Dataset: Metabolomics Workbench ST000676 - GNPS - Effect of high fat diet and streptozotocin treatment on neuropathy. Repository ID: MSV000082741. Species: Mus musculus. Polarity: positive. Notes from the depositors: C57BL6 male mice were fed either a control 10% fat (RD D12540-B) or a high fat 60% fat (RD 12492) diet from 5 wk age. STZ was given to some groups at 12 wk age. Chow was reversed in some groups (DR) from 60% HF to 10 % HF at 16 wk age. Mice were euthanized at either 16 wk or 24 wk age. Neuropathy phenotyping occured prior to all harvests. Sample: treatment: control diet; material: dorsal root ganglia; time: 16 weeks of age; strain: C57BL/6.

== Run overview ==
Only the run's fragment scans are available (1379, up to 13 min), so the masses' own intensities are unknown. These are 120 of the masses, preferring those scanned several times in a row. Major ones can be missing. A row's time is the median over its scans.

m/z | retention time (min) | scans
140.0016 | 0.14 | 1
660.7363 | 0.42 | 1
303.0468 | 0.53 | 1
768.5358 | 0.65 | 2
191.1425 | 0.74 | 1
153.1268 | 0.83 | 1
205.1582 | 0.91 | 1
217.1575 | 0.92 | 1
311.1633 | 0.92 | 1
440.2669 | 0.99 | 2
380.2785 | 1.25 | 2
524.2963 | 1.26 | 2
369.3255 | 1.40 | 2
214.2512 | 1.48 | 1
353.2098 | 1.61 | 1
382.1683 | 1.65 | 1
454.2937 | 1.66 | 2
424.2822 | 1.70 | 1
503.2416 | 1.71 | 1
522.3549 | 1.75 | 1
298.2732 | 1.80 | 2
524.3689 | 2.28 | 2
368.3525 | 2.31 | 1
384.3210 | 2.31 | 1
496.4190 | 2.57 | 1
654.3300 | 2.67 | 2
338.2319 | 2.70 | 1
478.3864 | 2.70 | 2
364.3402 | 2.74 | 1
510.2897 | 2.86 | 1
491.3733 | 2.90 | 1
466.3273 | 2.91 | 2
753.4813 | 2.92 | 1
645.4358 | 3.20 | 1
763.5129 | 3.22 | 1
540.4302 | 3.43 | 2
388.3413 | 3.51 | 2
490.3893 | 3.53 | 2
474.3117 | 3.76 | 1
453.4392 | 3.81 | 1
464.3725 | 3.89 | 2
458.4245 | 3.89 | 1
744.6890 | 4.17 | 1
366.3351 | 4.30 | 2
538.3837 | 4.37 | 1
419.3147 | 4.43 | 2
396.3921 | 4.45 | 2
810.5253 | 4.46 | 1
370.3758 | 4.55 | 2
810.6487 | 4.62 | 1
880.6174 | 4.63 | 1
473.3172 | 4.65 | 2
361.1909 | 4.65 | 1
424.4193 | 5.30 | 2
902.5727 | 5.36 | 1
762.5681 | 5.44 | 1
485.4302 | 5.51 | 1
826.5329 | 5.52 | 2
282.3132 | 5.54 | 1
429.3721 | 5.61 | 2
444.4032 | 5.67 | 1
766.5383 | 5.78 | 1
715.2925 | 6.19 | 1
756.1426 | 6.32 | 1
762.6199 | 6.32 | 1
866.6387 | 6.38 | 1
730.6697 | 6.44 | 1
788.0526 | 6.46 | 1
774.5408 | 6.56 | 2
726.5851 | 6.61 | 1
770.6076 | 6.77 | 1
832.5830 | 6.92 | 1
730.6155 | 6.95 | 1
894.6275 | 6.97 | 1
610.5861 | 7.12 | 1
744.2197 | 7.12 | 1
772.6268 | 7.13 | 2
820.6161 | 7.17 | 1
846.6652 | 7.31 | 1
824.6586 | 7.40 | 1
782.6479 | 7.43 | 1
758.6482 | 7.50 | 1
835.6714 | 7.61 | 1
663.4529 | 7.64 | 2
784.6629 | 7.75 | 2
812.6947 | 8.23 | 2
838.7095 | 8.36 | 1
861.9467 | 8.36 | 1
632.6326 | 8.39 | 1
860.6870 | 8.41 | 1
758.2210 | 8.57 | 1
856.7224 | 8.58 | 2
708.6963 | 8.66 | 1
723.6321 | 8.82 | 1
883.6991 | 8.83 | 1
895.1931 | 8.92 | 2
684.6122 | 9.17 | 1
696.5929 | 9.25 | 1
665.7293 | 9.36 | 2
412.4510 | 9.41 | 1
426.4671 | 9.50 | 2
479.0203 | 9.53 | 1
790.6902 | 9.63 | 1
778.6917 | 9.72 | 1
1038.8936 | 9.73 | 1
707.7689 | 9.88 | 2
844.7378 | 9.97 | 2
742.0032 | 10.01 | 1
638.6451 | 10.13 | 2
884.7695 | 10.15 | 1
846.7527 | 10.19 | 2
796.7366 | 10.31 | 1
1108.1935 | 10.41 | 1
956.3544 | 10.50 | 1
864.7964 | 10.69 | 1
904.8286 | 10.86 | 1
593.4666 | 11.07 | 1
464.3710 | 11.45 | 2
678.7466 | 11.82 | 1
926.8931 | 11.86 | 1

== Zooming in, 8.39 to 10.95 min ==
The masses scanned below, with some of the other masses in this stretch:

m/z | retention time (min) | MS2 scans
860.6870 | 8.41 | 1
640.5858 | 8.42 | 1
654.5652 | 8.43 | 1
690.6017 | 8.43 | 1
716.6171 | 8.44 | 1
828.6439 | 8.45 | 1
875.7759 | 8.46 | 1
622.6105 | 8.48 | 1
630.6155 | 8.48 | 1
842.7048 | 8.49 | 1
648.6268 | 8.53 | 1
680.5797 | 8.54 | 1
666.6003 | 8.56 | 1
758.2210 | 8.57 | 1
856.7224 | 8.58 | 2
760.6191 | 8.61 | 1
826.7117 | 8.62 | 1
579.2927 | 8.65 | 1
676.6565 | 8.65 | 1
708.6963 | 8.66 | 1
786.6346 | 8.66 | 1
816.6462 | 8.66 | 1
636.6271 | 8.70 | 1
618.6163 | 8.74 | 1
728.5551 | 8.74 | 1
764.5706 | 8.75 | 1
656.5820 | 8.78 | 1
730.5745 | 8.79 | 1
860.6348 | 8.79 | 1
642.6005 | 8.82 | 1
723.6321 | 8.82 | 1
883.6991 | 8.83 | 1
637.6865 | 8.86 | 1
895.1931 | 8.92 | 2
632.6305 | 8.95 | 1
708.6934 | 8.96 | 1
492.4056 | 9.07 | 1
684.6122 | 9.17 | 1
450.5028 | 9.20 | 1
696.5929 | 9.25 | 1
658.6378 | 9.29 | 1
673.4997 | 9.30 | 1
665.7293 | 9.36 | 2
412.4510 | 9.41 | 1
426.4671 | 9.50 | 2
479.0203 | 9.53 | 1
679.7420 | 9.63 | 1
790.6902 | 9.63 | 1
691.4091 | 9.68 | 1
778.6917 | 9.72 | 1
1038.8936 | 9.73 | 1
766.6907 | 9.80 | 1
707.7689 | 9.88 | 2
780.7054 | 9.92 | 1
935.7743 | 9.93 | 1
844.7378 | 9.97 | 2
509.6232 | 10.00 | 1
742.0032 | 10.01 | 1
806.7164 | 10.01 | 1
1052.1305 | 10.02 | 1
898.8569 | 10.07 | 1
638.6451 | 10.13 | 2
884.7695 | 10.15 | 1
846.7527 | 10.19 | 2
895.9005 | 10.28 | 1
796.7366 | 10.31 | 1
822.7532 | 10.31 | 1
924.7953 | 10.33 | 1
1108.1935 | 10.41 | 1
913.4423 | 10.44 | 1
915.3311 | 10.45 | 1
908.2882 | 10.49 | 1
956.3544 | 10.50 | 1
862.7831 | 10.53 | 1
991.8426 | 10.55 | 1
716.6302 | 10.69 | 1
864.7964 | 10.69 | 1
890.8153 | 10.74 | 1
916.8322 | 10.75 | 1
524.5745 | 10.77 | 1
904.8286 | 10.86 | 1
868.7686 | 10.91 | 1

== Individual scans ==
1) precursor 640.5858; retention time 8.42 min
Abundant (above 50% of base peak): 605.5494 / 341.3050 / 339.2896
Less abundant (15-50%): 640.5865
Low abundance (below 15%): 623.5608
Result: Lipid: DG 18:0_18:1 (C39H74O5, [M+NH4]+). Double-bond positions are not determined.
Peaks: 640.5865: precursor | 623.5608: C39H75O5+ loss of NH3 | 605.5494: C39H73O4+ loss of H2O + NH3 | 341.3050: C21H41O3+ | 339.2896: C21H39O3+

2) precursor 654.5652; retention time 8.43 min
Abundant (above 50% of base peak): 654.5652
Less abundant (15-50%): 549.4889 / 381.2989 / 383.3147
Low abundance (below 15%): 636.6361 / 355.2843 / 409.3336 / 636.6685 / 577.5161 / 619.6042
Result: Likely formula C39H72O6 ([M+NH4]+, ion C39H76NO6+). Likely class: Glycerolipids.
Peaks: 654.5652: precursor | 577.5161: C37H69O4+ loss of C2H7NO2 | 549.4889: C35H65O4+ loss of C4H11NO2 | 383.3147: C23H43O4+ | 381.2989: C23H41O4+ | 355.2843: C21H39O4+

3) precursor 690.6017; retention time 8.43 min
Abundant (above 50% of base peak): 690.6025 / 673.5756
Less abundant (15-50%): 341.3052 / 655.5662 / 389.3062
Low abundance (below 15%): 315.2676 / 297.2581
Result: Lipid: DG 18:0_22:4 (C43H76O5, [M+NH4]+).
Peaks: 690.6025: precursor | 673.5756: C43H77O5+ loss of NH3 | 655.5662: C43H75O4+ loss of H2O + NH3 | 389.3062: C25H41O3+ | 341.3052: C21H41O3+ | 315.2676: C22H35O+ | 297.2581: C22H33+

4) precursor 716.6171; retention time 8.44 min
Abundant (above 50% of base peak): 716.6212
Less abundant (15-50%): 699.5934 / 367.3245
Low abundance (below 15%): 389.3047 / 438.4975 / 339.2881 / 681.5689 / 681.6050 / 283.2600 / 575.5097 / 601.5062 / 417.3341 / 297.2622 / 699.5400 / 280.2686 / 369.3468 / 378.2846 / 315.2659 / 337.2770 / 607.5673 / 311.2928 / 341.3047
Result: Ion formula C45H82NO5+; adduct and structure open. Likely class: Glycerolipids.
Peaks: 716.6212: precursor | 699.5934: C45H79O5+ loss of NH3 | 681.6050: C45H79NO3+• | 607.5673: C39H75O4+ loss of C6H7NO | 601.5062: C38H67NO4+• | 417.3341: C27H45O3+ | 389.3047: C25H41O3+ | 367.3245: C26H41N+• | 341.3047: C21H41O3+ | 339.2881: C21H39O3+ | 311.2928: C20H39O2+

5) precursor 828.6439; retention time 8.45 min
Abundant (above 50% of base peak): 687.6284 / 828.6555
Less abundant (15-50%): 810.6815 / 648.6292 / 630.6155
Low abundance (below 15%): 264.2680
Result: phosphatidylethanolamine; PE 42:2; C47H90NO8P; [M+H]+. Only the total of carbons and double bonds is known.
Peaks: 828.6555: precursor | 687.6284: C45H83O4+ loss of C2H8NO4P | 648.6292: C42H82NO3+ loss of C5H9O5P | 630.6155: C42H80NO2+ loss of C5H11O6P | 264.2680: C18H34N+

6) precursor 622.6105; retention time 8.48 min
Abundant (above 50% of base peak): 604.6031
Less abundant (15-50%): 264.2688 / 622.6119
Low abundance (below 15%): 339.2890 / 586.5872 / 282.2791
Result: ceramide; Cer 18:1;O2/22:0; C40H79NO3; [M+H]+. Double-bond positions are not determined.
Peaks: 622.6119: precursor | 604.6031: C40H78NO2+ loss of H2O | 339.2890: C21H39O3+ | 282.2791: C18H36NO+ | 264.2688: C18H34N+

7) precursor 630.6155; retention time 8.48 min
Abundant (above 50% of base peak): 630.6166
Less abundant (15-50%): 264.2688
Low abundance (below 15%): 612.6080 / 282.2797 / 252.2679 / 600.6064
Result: Ion formula C42H80NO2+; adduct and structure open. Likely class: Sphingolipids.
Peaks: 630.6166: precursor | 612.6080: C42H78NO+ loss of H2O | 600.6064: C41H78NO+ loss of CH2O | 282.2797: C18H36NO+ | 264.2688: C18H34N+ | 252.2679: C17H34N+

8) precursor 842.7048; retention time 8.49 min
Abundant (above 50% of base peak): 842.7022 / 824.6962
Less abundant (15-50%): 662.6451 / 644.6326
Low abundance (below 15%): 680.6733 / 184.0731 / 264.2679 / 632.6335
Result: Likely formula C49H95NO9 ([M+H]+, ion C49H96NO9+). Likely class: Sphingolipids.
Peaks: 842.7022: precursor | 824.6962: C49H94NO8+ loss of H2O | 680.6733: C47H86NO+ | 662.6451: C43H84NO3+ loss of C6H12O6 | 644.6326: C43H82NO2+ loss of C6H14O7 | 632.6335: C42H82NO2+ | 264.2679: C18H34N+

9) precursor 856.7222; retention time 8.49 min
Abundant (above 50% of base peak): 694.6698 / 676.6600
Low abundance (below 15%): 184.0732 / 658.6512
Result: Lipid HexCer 44:0;O4 (C50H99NO10, [M+H-H2O]+); chains and positions are not fixed.
Peaks: 694.6698: C44H88NO4+ loss of C6H10O5 | 676.6600: C44H86NO3+ loss of C6H12O6 | 658.6512: C44H84NO2+ loss of C6H14O7

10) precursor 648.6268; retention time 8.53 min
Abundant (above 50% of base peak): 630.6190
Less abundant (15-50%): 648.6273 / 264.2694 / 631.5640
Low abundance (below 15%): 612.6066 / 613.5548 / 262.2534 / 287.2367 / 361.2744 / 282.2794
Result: Lipid: Cer 42:2;O2 (C42H81NO3, [M+H]+).
Peaks: 648.6273: precursor | 630.6190: C42H80NO2+ loss of H2O | 612.6066: C42H78NO+ loss of 2 H2O | 287.2367: C20H31O+ | 282.2794: C18H36NO+ | 264.2694: C18H34N+ | 262.2534: C18H32N+

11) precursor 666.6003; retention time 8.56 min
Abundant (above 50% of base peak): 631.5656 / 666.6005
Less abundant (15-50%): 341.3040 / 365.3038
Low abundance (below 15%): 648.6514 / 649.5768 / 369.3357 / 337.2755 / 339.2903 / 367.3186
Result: Lipid: DG 18:0_20:2 (C41H76O5, [M+NH4]+). Double-bond positions are not determined.
Peaks: 666.6005: precursor | 649.5768: C41H77O5+ loss of NH3 | 631.5656: C41H75O4+ loss of H2O + NH3 | 369.3357: C23H45O3+ | 367.3186: C23H43O3+ | 365.3038: C23H41O3+ | 341.3040: C21H41O3+ | 339.2903: C21H39O3+

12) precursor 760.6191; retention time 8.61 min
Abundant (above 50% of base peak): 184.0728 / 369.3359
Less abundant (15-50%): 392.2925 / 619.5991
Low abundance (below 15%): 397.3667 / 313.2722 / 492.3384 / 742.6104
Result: Ion formula C43H87NO7P+; adduct and structure open. Likely class: Glycerophospholipids.
Peaks: 742.6104: C43H85NO6P+ loss of H2O | 619.5991: C41H79O3+ loss of C2H8NO4P | 397.3667: C25H49O3+ | 369.3359: C23H45O3+ | 313.2722: C19H37O3+ | 184.0728: C5H15NO4P+

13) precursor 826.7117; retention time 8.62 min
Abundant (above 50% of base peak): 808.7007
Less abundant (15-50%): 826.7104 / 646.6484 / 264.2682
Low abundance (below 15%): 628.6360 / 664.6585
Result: Likely formula C49H95NO8 ([M+H]+, ion C49H96NO8+). Likely class: Sphingolipids.
Peaks: 826.7104: precursor | 808.7007: C49H94NO7+ loss of H2O | 664.6585: C43H86NO3+ loss of C6H10O5 | 646.6484: C43H84NO2+ loss of C6H12O6 | 628.6360: C43H82NO+ loss of C6H14O7 | 264.2682: C18H34N+

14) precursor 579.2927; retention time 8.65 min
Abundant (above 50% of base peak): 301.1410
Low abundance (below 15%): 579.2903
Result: Ion formula C32H44NaO8+; adduct and structure open.
Peaks: 579.2903: precursor | 301.1410: C16H22NaO4+

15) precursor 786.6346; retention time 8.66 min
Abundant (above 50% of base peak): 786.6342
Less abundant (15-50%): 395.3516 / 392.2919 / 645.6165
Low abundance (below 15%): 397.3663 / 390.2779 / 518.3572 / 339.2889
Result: Likely formula C45H88NO7P ([M+H]+, ion C45H89NO7P+). Likely class: Glycerophospholipids.
Peaks: 786.6342: precursor | 645.6165: C43H81O3+ loss of C2H8NO4P | 518.3572: C27H53NO6P+ | 397.3663: C25H49O3+ | 395.3516: C25H47O3+ | 392.2919: C20H43NO4P+ | 339.2889: C21H39O3+

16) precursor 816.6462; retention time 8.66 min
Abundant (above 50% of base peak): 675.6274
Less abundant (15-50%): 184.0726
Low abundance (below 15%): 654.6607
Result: Precursor ion composition C46H91NO8P+; no structure assigned.
Peaks: 675.6274: C44H83O4+ loss of C2H8NO4P | 184.0726: C5H15NO4P+

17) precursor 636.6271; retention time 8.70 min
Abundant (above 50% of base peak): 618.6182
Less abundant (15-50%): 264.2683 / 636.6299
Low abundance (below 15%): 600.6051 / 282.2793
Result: Cer 18:1;O2/23:0, C41H81NO3, [M+H]+; ceramide by its class-specific fragments.
Peaks: 636.6299: precursor | 618.6182: C41H80NO2+ loss of H2O | 600.6051: C41H78NO+ loss of 2 H2O | 282.2793: C18H36NO+ | 264.2683: C18H34N+

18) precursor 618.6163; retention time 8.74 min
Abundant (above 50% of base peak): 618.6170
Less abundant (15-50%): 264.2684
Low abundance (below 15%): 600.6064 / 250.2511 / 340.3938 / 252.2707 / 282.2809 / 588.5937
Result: Comes out with scan 17, and the two masses fit one molecule, C41H81NO3, as [M+H]+ there and [M+H-H2O]+ here. The ion is then C41H80NO2+.
Peaks: 618.6170: precursor | 600.6064: C41H78NO+ loss of H2O | 340.3938: C23H50N+ | 264.2684: C18H34N+

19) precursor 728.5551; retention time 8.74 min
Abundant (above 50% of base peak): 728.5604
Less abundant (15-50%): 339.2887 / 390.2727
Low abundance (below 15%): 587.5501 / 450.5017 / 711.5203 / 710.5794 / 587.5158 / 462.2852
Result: Likely formula C41H78NO7P ([M+H]+, ion C41H79NO7P+). Likely class: Glycerophospholipids.
Peaks: 728.5604: precursor | 587.5501: C36H76O3P+ loss of C5H3NO4 | 587.5158: C35H72O4P+ loss of C6H7NO3 | 450.5017: C31H64N+ | 339.2887: C21H39O3+

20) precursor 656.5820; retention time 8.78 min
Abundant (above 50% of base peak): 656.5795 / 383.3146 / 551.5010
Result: Likely formula C39H74O6 ([M+NH4]+, ion C39H78NO6+). Likely class: Glycerolipids.
Peaks: 656.5795: precursor | 551.5010: C35H67O4+ loss of C4H11NO2 | 383.3146: C23H43O4+

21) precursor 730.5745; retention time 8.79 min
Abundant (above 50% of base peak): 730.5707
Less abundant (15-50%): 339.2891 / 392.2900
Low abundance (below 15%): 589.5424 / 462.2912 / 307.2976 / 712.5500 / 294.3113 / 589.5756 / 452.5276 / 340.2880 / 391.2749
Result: Ion formula C41H81NO7P+; adduct and structure open. Likely class: Glycerophospholipids.
Peaks: 730.5707: precursor | 392.2900: C20H43NO4P+ | 339.2891: C21H39O3+ | 307.2976: C21H39O+

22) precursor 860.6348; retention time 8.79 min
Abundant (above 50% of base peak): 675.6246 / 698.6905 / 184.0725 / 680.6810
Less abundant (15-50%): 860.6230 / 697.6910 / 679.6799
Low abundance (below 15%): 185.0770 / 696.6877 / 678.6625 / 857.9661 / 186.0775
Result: PS 41:1, C47H90NO10P, [M+H]+; phosphatidylserine by its class-specific fragments. Sum composition; the individual chains are not resolved.
Peaks: 696.6877: C44H90NO4+ loss of C3HO6P | 675.6246: C44H83O4+ loss of C3H8NO6P

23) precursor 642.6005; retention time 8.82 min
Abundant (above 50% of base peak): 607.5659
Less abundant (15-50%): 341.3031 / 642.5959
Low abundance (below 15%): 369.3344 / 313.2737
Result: diacylglycerol; DG 18:0_18:0; C39H76O5; [M+NH4]+. Branching and the place of the chain on the backbone are not determined.
Peaks: 642.5959: precursor | 607.5659: C39H75O4+ loss of H2O + NH3 | 369.3344: C23H45O3+ | 341.3031: C21H41O3+ | 313.2737: C19H37O3+

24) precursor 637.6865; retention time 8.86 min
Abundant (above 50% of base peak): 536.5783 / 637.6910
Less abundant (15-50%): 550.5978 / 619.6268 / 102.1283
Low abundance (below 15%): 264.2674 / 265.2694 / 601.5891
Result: Likely inorganic or metal-containing ion.

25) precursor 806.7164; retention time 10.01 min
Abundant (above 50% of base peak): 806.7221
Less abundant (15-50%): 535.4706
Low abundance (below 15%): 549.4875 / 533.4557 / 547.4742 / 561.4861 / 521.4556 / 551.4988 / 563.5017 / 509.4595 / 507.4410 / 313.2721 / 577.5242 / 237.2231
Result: Likely formula C50H92O6 ([M+NH4]+, ion C50H96NO6+). Likely class: Glycerolipids.
Peaks: 806.7221: precursor | 563.5017: C36H67O4+ | 561.4861: C36H65O4+ | 549.4875: C35H65O4+ | 547.4742: C35H63O4+ | 535.4706: C34H63O4+ | 533.4557: C34H61O4+ | 521.4556: C33H61O4+ | 507.4410: C32H59O4+ | 313.2721: C19H37O3+

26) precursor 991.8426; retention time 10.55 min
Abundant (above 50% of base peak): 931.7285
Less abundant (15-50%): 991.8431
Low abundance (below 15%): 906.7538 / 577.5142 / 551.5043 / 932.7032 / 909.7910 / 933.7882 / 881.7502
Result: Tentative composition C63H111N2O6+. This ion alone may not settle the call.

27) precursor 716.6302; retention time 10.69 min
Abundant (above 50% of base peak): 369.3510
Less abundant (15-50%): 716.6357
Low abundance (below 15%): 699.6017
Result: CE 22:5, C49H78O2, [M+NH4]+; cholesteryl ester by its class-specific fragments. The chain is known only by its carbons and double bonds.
Peaks: 716.6357: precursor | 369.3510: C27H45+

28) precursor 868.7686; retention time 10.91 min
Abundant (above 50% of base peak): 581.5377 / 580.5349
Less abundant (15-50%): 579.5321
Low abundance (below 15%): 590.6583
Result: Tentative composition C53H103O8+. The selected precursor is its M+1 isotope peak.

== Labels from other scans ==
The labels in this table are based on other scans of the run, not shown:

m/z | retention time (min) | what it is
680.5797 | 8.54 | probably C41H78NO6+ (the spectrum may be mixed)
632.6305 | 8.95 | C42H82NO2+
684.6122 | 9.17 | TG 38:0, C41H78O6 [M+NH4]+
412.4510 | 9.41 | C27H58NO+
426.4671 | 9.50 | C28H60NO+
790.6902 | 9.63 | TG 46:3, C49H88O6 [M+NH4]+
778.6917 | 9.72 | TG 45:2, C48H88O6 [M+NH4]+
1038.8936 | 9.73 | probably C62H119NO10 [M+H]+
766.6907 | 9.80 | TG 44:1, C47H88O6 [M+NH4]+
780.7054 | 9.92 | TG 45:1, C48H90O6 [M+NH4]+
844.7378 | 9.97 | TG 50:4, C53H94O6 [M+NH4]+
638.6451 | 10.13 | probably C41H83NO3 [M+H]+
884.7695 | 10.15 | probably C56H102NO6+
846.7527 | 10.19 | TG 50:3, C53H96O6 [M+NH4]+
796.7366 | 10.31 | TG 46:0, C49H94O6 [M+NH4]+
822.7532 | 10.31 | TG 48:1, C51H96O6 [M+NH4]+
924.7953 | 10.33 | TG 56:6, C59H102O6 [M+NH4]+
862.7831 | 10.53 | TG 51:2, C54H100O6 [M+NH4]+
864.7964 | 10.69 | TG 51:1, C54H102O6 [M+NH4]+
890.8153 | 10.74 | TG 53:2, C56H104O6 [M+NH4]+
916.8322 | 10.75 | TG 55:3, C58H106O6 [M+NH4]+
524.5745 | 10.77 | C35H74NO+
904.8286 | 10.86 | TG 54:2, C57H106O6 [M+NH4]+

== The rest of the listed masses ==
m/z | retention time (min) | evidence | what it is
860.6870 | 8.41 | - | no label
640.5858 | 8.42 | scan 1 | DG 18:0_18:1, C39H74O5 [M+NH4]+
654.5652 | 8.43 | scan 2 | probably C39H72O6 [M+NH4]+
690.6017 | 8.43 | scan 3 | DG 18:0_22:4, C43H76O5 [M+NH4]+
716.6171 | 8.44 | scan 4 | C45H82NO5+
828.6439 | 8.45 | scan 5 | PE 42:2, C47H90NO8P [M+H]+
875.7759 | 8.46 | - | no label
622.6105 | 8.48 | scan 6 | Cer 18:1;O2/22:0, C40H79NO3 [M+H]+
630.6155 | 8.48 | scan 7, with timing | probably [M+H-H2O]+ of the molecule that gives 648.6268 (Cer 42:2;O2)
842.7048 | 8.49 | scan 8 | probably C49H95NO9 [M+H]+
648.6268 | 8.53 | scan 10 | Cer 42:2;O2, C42H81NO3 [M+H]+
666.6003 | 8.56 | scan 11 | DG 18:0_20:2, C41H76O5 [M+NH4]+
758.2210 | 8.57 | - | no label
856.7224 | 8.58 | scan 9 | HexCer 44:0;O4, C50H99NO10 [M+H-H2O]+
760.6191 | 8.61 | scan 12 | C43H87NO7P+
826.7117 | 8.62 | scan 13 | probably C49H95NO8 [M+H]+
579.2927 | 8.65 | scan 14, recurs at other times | C32H44NaO8+ (perhaps background, or a peak's tail)
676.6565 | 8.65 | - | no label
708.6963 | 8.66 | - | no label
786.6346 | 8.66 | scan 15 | probably C45H88NO7P [M+H]+
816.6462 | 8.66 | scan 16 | C46H91NO8P+
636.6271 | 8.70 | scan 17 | Cer 18:1;O2/23:0, C41H81NO3 [M+H]+
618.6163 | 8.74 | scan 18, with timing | probably [M+H-H2O]+ of the molecule that gives 636.6271 (Cer 18:1;O2/23:0)
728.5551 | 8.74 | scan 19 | probably C41H78NO7P [M+H]+
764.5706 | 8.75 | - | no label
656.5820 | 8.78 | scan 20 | probably C39H74O6 [M+NH4]+
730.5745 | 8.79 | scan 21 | C41H81NO7P+
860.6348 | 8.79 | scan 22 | PS 41:1, C47H90NO10P [M+H]+
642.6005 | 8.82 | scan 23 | DG 18:0_18:0, C39H76O5 [M+NH4]+
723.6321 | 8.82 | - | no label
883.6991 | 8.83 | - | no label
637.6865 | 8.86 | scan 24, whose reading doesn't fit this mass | no label
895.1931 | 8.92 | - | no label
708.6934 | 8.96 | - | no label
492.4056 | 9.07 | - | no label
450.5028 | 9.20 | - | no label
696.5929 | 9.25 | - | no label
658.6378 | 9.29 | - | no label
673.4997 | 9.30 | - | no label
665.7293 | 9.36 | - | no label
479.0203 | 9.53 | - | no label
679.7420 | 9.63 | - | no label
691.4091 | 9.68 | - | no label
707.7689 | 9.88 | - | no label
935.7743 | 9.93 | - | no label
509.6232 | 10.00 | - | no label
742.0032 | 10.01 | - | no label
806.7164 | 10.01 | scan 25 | probably C50H92O6 [M+NH4]+
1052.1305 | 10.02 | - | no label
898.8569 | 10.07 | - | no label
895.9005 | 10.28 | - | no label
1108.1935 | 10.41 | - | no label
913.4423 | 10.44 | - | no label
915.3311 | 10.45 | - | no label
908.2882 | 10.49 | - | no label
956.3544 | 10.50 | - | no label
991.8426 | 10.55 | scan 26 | tentatively C63H111N2O6+
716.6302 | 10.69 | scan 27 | CE 22:5, C49H78O2 [M+NH4]+
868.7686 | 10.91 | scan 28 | perhaps an isotope peak of C53H103O8+

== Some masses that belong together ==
- At 8.53 min, 2 masses probably come from one molecule, Cer 42:2;O2 (C42H81NO3): 648.6268 [M+H]+ and 630.6155 [M+H-H2O]+.
- At 8.70 min, 2 masses probably come from one molecule, Cer 18:1;O2/23:0 (C41H81NO3): 636.6271 [M+H]+ and 618.6163 [M+H-H2O]+.